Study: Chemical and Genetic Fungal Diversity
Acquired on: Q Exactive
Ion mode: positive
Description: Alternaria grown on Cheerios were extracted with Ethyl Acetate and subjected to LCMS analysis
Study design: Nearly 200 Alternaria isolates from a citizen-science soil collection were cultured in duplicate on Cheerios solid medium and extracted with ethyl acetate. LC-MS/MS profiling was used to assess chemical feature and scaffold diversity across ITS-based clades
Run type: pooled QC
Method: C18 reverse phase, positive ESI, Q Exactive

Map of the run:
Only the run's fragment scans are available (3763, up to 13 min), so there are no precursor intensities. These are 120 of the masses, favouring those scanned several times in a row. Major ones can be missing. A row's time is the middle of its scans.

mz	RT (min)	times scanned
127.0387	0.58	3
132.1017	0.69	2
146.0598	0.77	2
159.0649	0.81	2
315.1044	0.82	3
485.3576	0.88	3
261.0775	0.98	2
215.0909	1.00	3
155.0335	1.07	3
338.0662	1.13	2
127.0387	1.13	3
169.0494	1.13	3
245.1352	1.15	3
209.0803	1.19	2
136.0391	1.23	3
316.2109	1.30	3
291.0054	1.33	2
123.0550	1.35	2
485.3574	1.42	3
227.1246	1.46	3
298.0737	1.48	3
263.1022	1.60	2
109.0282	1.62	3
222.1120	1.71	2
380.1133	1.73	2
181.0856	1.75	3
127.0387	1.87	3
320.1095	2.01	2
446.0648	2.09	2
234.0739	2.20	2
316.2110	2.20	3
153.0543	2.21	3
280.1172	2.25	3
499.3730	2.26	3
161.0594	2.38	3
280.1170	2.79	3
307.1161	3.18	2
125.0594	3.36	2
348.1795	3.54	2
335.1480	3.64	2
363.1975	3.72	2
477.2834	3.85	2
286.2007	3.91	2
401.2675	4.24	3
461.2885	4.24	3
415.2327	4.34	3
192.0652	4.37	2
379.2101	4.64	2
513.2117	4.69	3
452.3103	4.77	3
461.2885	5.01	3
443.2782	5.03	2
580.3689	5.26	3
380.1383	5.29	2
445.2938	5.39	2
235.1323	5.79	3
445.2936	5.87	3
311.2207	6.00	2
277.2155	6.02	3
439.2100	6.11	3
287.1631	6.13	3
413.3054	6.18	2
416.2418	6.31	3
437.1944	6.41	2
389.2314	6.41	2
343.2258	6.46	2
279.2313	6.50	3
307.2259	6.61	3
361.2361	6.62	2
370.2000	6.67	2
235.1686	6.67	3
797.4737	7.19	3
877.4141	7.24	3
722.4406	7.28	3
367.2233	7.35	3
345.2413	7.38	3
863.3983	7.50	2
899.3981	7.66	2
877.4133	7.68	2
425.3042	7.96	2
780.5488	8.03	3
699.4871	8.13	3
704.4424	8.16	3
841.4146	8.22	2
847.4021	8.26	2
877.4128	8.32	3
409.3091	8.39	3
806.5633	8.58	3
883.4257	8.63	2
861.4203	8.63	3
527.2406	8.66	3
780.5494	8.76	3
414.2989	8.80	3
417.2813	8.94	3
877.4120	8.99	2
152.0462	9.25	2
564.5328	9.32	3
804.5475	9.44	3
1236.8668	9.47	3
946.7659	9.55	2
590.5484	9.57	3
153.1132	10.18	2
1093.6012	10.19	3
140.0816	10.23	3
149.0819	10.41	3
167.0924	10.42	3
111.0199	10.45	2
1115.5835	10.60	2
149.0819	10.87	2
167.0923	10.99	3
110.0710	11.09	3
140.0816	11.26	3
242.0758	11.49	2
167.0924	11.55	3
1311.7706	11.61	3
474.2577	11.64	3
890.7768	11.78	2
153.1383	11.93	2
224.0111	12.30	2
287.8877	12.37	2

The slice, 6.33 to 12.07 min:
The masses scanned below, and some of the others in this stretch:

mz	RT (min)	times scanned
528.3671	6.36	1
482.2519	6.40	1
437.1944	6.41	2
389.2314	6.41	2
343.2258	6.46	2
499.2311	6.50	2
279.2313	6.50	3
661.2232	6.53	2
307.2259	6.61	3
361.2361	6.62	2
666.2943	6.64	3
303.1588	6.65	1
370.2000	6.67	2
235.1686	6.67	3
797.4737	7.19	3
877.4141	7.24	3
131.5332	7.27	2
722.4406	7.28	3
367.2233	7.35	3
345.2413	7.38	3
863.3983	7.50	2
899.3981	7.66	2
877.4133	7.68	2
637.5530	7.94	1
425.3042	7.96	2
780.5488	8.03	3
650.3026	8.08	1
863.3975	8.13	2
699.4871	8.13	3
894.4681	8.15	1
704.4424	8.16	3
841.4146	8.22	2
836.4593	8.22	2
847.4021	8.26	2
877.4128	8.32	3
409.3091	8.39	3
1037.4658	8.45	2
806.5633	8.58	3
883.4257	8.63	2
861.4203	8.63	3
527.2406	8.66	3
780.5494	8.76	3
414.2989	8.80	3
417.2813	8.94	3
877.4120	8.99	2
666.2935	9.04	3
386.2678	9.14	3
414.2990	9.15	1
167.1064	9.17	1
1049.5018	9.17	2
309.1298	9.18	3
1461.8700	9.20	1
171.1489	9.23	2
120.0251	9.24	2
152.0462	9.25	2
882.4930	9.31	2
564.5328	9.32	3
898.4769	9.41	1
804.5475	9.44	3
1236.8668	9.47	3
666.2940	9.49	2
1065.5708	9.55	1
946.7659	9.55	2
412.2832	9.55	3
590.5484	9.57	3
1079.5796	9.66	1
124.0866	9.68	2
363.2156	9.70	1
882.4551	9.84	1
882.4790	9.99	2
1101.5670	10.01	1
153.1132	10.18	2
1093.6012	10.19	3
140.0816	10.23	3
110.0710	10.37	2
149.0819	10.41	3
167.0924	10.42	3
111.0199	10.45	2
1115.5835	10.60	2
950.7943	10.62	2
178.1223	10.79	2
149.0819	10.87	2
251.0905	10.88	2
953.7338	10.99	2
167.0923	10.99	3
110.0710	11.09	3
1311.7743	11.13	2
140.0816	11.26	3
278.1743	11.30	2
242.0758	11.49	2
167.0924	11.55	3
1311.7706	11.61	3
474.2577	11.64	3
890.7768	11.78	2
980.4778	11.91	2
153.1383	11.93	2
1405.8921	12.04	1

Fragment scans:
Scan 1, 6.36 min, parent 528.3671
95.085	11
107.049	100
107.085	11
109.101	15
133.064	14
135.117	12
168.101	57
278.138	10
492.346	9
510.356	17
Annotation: The ion is C32H50NO5+.
Assigned peaks: 95.085 = C7H11+; 107.049 = C7H7O+; 107.085 = C8H11+; 109.101 = C8H13+; 133.064 = C9H9O+; 135.117 = C10H15+; 168.101 = C9H14NO2+; 278.138 = C15H20NO4+; 492.346 = C32H46NO3+ (loss of 2 H2O); 510.356 = C32H48NO4+ (loss of H2O)

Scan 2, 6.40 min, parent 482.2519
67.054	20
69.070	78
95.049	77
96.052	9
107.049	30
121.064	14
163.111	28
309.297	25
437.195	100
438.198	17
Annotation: Likely formula C28H32O6 ([M+NH4]+, ion C28H36NO6+).
Assigned peaks: 67.054 = C5H7+; 69.070 = C5H9+; 95.049 = C6H7O+; 107.049 = C7H7O+; 121.064 = C8H9O+; 163.111 = C11H15O+; 437.195 = C26H29O6+ (loss of C2H7N)

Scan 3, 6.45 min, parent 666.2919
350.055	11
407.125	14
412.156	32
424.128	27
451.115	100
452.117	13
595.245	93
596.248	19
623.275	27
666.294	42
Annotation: C35H37FN9O4+ fits the precursor's mass; [M+H]+ of C35H36FN9O4. Structure not assigned.
Assigned peaks: 451.115 = C24H15N6O4+; 595.245 = C33H32FN6O4+ (loss of C2H5N3); 666.294 = C35H37FN9O4+ precursor

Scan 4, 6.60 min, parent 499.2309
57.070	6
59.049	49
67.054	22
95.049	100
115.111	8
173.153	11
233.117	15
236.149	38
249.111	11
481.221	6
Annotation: Likely formula C28H34O8 ([M+H]+, ion C28H35O8+).
Assigned peaks: 57.070 = C4H9+; 59.049 = C3H7O+; 67.054 = C5H7+; 95.049 = C6H7O+; 115.111 = C7H15O+; 173.153 = C10H21O2+; 233.117 = C14H17O3+; 249.111 = C14H17O4+; 481.221 = C28H33O7+ (loss of H2O)
Candidates for C28H34O8 [M+H]+, with the chance of each: 0.16 Bisvertinol, CC=CC=CC(=O)C1=C(O)C2(C)C3C(C(=O)C=CC=CC)=C(O)C(C)=C(O)C3(C)OC2(O)C(C)(O)C1; 0.07 CC=CC=CC(O)=C1CC2(C)C3C(=C(O)C=CC=CC)C(O)=C(C)C(=O)C3(C)OC2(O)C(C)(O)C1=O; 0.05 CC=CC=CC(O)=C1C(=O)C(C)=C(O)C2(C)OC3(O)C(C)(O)CC4=C(OC(C=CC)CC4=O)C3(C)C12; 0.04 CC=CC=CC(=O)C1C(=O)C2(C)C(=O)C(C)(O)C1C(C1(C)OC(=O)C(C)C1=O)C2C(=O)CCC=CC; 0.68 not listed

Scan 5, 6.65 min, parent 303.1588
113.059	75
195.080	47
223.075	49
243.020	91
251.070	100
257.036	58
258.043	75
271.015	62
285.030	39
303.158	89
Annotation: Best ion formula, uncertain: C18H23O4+. A better scan would help confirm this.

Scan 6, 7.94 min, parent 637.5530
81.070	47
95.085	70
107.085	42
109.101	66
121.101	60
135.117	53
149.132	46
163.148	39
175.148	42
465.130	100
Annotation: By mass alone: 163.148 C12H19+, 149.132 C11H17+, 135.117 C10H15+, 121.101 C9H13+, 109.101 C8H13+, 107.085 C8H11+, 95.085 C7H11+, 81.070 C6H9+.

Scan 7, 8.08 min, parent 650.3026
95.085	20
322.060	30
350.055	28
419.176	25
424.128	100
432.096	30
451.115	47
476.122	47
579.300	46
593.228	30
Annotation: By mass alone: 95.085 C7H11+.

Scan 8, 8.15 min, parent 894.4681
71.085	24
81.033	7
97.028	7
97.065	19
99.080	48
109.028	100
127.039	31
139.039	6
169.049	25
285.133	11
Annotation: Best ion formula, uncertain: C42H72NO19+.
Assigned peaks: 71.085 = C5H11+; 81.033 = C5H5O+; 97.028 = C5H5O2+; 97.065 = C6H9O+; 99.080 = C6H11O+; 109.028 = C6H5O2+; 127.039 = C6H7O3+; 139.039 = C7H7O3+; 169.049 = C8H9O4+; 285.133 = C14H21O6+

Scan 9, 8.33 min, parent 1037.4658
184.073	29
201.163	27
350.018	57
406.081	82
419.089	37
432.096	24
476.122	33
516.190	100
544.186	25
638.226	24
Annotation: Unassigned.

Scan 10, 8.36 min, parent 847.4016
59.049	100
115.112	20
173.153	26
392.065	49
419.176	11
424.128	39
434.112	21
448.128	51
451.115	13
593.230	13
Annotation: By mass alone: 173.153 C10H21O2+, 115.112 C7H15O+, 59.049 C3H7O+.

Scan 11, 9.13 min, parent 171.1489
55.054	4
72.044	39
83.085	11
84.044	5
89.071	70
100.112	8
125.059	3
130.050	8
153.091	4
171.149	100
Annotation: Tentatively 3-Cyclohexyl-1,1-dimethylurea, CN(C)C(=O)NC1CCCCC1 (C9H18N2O, [M+H]+).
Assigned peaks: 55.054 = C4H7+; 72.044 = C3H6NO+ (loss of C6H13N); 83.085 = C6H11+ (loss of C3H8N2O); 84.044 = C4H6NO+ (loss of C5H13N); 89.071 = C3H9N2O+ (loss of C6H10); 100.112 = C6H14N+ (loss of C3H5NO); 171.149 = C9H19N2O+ precursor
Candidates for C9H18N2O [M+H]+, with the chance of each: 0.63 3-Cyclohexyl-1,1-dimethylurea, CN(C)C(=O)NC1CCCCC1; 0.37 not listed

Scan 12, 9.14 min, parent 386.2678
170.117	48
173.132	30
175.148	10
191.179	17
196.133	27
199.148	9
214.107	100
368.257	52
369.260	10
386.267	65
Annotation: Likely formula C24H35NO3 ([M+H]+, ion C24H36NO3+).
Assigned peaks: 170.117 = C9H16NO2+; 173.132 = C13H17+; 175.148 = C13H19+; 191.179 = C14H23+; 196.133 = C11H18NO2+; 199.148 = C15H19+; 368.257 = C24H34NO2+ (loss of H2O); 386.267 = C24H36NO3+ precursor

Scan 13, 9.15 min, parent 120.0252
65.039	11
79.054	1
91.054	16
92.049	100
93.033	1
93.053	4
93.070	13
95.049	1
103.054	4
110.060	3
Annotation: No confident match or formula.

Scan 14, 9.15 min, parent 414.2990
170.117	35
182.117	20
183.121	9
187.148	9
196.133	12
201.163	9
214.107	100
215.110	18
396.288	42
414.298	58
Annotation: Likely formula C26H39NO3 ([M+H]+, ion C26H40NO3+).

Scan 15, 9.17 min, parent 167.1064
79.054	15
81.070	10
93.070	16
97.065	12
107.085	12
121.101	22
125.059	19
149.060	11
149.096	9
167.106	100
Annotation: Losses from the precursor: H2O to 149.096, C3H6 to 125.059, CH2O2 to 121.101, C2H4O2 to 107.085. By mass alone: 149.096 C10H13O+, 125.059 C7H9O2+, 121.101 C9H13+, 107.085 C8H11+, 97.065 C6H9O+, 93.070 C7H9+, 81.070 C6H9+, 79.054 C6H7+.

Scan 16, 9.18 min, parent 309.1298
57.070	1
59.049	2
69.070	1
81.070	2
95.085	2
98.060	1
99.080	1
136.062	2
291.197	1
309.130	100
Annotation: Best ion formula, uncertain: C14H22NaO6+.
Assigned peaks: 57.070 = C4H9+; 59.049 = C3H7O+; 69.070 = C5H9+; 81.070 = C6H9+; 95.085 = C7H11+; 99.080 = C6H11O+; 309.130 = C14H22NaO6+ precursor

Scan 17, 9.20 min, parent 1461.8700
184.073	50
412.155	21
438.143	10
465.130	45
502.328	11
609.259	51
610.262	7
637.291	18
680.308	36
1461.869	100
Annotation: Unassigned.

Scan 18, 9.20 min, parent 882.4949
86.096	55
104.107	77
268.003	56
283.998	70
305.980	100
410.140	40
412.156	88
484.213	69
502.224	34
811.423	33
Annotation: By mass alone: 104.107 C5H14NO+, 86.096 C5H12N+.

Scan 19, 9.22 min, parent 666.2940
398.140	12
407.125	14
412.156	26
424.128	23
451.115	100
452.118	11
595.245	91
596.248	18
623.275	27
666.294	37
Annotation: Unknown.

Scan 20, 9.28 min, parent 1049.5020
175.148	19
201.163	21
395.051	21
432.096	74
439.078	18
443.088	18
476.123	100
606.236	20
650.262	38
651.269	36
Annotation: No annotation.

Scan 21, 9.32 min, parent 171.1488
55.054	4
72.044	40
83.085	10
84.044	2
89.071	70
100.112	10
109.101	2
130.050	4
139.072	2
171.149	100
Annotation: Tentatively 3-Cyclohexyl-1,1-dimethylurea, CN(C)C(=O)NC1CCCCC1 (C9H18N2O, [M+H]+).
Assigned peaks: 55.054 = C4H7+; 72.044 = C3H6NO+ (loss of C6H13N); 83.085 = C6H11+ (loss of C3H8N2O); 89.071 = C3H9N2O+ (loss of C6H10); 100.112 = C6H14N+ (loss of C3H5NO); 171.149 = C9H19N2O+ precursor
Candidates for C9H18N2O [M+H]+, with the chance of each: 0.65 3-Cyclohexyl-1,1-dimethylurea, CN(C)C(=O)NC1CCCCC1; 0.35 not listed

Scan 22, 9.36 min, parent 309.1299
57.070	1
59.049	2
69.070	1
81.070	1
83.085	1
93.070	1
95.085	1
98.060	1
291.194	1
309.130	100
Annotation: Best ion formula, uncertain: C14H22NaO6+.
Assigned peaks: 57.070 = C4H9+; 59.049 = C3H7O+; 69.070 = C5H9+; 81.070 = C6H9+; 83.085 = C6H11+; 93.070 = C7H9+; 95.085 = C7H11+; 309.130 = C14H22NaO6+ precursor

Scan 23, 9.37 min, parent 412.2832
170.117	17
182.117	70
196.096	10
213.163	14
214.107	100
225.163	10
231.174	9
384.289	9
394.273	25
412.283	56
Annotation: The ion is C26H38NO3+. Likely class: Prenol lipids.
Assigned peaks: 170.117 = C9H16NO2+; 182.117 = C10H16NO2+; 196.096 = C10H14NO3+; 213.163 = C16H21+; 225.163 = C17H21+; 231.174 = C16H23O+; 384.289 = C25H38NO2+ (loss of CO); 394.273 = C26H36NO2+ (loss of H2O); 412.283 = C26H38NO3+ precursor

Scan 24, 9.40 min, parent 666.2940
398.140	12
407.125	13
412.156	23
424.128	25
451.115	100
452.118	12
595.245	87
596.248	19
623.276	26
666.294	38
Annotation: No annotation.

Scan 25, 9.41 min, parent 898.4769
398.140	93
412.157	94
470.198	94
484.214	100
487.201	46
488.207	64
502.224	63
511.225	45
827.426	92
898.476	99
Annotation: No annotation.

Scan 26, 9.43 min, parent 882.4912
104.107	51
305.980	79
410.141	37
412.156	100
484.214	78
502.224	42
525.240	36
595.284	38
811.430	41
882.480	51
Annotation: By mass alone: 104.107 C5H14NO+.

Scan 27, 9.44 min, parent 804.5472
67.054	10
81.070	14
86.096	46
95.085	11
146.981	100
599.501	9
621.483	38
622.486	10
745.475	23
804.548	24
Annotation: Tentatively the lipid PC 36:4 (C44H80NO8P, [M+Na]+).
Assigned peaks: 67.054 = C5H7+; 81.070 = C6H9+; 86.096 = C5H12N+; 95.085 = C7H11+; 146.981 = C2H5NaO4P+; 745.475 = C41H71NaO8P+ (loss of C3H9N); 804.548 = C44H80NNaO8P+ precursor

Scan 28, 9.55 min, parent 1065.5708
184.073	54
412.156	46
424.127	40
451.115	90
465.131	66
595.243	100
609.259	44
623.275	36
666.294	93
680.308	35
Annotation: No annotation.

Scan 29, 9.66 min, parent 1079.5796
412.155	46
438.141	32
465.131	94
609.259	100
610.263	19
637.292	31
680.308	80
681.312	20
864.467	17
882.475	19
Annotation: Best ion formula, uncertain: C51H83N8O17+.

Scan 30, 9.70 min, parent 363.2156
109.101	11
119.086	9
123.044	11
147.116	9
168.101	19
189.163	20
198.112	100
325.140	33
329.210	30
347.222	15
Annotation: Likely formula C21H30O5 ([M+H]+, ion C21H31O5+). Much of the strong signal is not assigned to this ion.

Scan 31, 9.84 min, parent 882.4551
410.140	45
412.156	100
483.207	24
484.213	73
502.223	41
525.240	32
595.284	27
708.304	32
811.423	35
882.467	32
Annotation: No annotation.

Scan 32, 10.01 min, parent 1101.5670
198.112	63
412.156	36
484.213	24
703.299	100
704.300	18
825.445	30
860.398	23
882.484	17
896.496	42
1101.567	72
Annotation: Not annotated.

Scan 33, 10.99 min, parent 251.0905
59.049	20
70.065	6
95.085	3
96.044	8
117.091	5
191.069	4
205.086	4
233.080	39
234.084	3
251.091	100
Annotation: C13H15O5+ fits the precursor's mass; [M+H]+ of C13H14O5. Structure not assigned.
Assigned peaks: 59.049 = C3H7O+; 95.085 = C7H11+; 191.069 = C11H11O3+ (loss of C2H4O2); 205.086 = C12H13O3+ (loss of CH2O2); 233.080 = C13H13O4+ (loss of H2O); 251.091 = C13H15O5+ precursor

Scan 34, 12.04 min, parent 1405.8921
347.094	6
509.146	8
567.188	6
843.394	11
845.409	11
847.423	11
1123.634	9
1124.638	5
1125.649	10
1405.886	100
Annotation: Not annotated.

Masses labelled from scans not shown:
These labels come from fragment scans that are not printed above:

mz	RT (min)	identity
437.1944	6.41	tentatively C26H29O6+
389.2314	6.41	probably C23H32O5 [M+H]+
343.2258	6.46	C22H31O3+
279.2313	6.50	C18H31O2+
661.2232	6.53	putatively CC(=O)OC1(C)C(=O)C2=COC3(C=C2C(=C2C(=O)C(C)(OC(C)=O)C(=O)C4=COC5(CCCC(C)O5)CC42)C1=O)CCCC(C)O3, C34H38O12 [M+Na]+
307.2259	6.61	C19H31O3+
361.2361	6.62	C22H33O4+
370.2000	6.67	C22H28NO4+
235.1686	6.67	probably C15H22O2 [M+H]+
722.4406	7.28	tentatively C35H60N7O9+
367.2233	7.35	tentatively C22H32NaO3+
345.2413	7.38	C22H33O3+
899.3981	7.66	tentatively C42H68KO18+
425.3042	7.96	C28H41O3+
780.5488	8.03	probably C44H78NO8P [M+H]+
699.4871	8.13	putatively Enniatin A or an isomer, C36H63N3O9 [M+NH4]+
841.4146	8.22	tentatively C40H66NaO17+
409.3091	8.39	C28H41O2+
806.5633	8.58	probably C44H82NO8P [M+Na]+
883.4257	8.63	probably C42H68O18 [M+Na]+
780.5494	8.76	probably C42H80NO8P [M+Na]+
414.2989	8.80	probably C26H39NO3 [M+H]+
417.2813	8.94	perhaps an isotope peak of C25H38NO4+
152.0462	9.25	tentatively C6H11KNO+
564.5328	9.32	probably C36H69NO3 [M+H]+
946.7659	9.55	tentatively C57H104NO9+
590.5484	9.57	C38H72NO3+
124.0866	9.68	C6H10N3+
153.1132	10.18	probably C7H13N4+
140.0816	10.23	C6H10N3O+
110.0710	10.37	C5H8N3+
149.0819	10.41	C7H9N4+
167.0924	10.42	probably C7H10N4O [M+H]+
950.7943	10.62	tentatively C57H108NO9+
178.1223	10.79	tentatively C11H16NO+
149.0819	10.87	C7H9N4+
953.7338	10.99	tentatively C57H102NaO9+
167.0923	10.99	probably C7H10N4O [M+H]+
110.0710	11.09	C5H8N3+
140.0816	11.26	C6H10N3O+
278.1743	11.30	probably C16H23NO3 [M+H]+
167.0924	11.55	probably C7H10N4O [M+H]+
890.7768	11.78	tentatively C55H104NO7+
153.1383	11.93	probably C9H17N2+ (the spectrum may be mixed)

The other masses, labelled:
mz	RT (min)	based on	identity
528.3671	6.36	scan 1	C32H50NO5+
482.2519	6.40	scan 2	probably C28H32O6 [M+NH4]+
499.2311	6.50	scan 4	probably C28H34O8 [M+H]+
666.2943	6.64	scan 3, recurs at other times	probably C35H36FN9O4 [M+H]+ (perhaps background, or a peak's tail)
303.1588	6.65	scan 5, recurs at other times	tentatively C18H23O4+ (perhaps background, or a peak's tail)
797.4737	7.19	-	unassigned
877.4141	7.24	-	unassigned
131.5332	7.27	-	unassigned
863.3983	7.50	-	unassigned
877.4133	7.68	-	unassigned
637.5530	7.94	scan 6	unassigned
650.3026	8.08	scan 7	unassigned
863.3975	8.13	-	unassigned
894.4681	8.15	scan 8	tentatively C42H72NO19+
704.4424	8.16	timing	probably [M+Na]+ of the molecule that gives 699.4871 (putatively Enniatin A or an isomer)
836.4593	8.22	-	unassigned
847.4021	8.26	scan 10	unassigned
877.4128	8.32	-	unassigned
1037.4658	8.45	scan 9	unassigned
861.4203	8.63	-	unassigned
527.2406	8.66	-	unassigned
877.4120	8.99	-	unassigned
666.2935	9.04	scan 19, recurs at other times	unassigned (perhaps background, or a peak's tail)
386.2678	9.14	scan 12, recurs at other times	probably C24H35NO3 [M+H]+ (perhaps background, or a peak's tail)
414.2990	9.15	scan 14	probably C26H39NO3 [M+H]+
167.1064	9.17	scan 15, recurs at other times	unassigned (perhaps background, or a peak's tail)
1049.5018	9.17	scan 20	unassigned
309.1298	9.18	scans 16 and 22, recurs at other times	tentatively C14H22NaO6+ (perhaps background, or a peak's tail)
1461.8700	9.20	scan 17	unassigned
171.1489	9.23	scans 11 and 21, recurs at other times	tentatively 3-Cyclohexyl-1,1-dimethylurea, C9H18N2O [M+H]+ (perhaps background, or a peak's tail)
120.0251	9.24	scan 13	unassigned
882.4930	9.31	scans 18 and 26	unassigned
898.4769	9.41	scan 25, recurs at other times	unassigned (perhaps background, or a peak's tail)
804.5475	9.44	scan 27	tentatively PC 36:4, C44H80NO8P [M+Na]+
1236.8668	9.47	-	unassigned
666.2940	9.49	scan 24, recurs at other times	unassigned (perhaps background, or a peak's tail)
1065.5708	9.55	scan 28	unassigned
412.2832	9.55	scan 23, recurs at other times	C26H38NO3+ (perhaps background, or a peak's tail)
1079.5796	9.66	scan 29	tentatively C51H83N8O17+
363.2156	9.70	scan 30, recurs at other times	probably C21H30O5 [M+H]+ (the spectrum may be mixed) (perhaps background, or a peak's tail)
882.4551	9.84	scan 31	unassigned
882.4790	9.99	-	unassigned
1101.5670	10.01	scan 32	unassigned
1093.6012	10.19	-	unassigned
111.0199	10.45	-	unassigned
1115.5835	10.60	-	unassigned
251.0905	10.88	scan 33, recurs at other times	probably C13H14O5 [M+H]+ (perhaps background, or a peak's tail)
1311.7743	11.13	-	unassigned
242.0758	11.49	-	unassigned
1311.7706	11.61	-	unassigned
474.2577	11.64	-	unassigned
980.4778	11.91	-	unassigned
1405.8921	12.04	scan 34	unassigned

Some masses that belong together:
- At 8.13 min, 2 masses probably come from one molecule, putatively Enniatin A or an isomer (C36H63N3O9): 699.4871 [M+NH4]+ and 704.4424 [M+Na]+.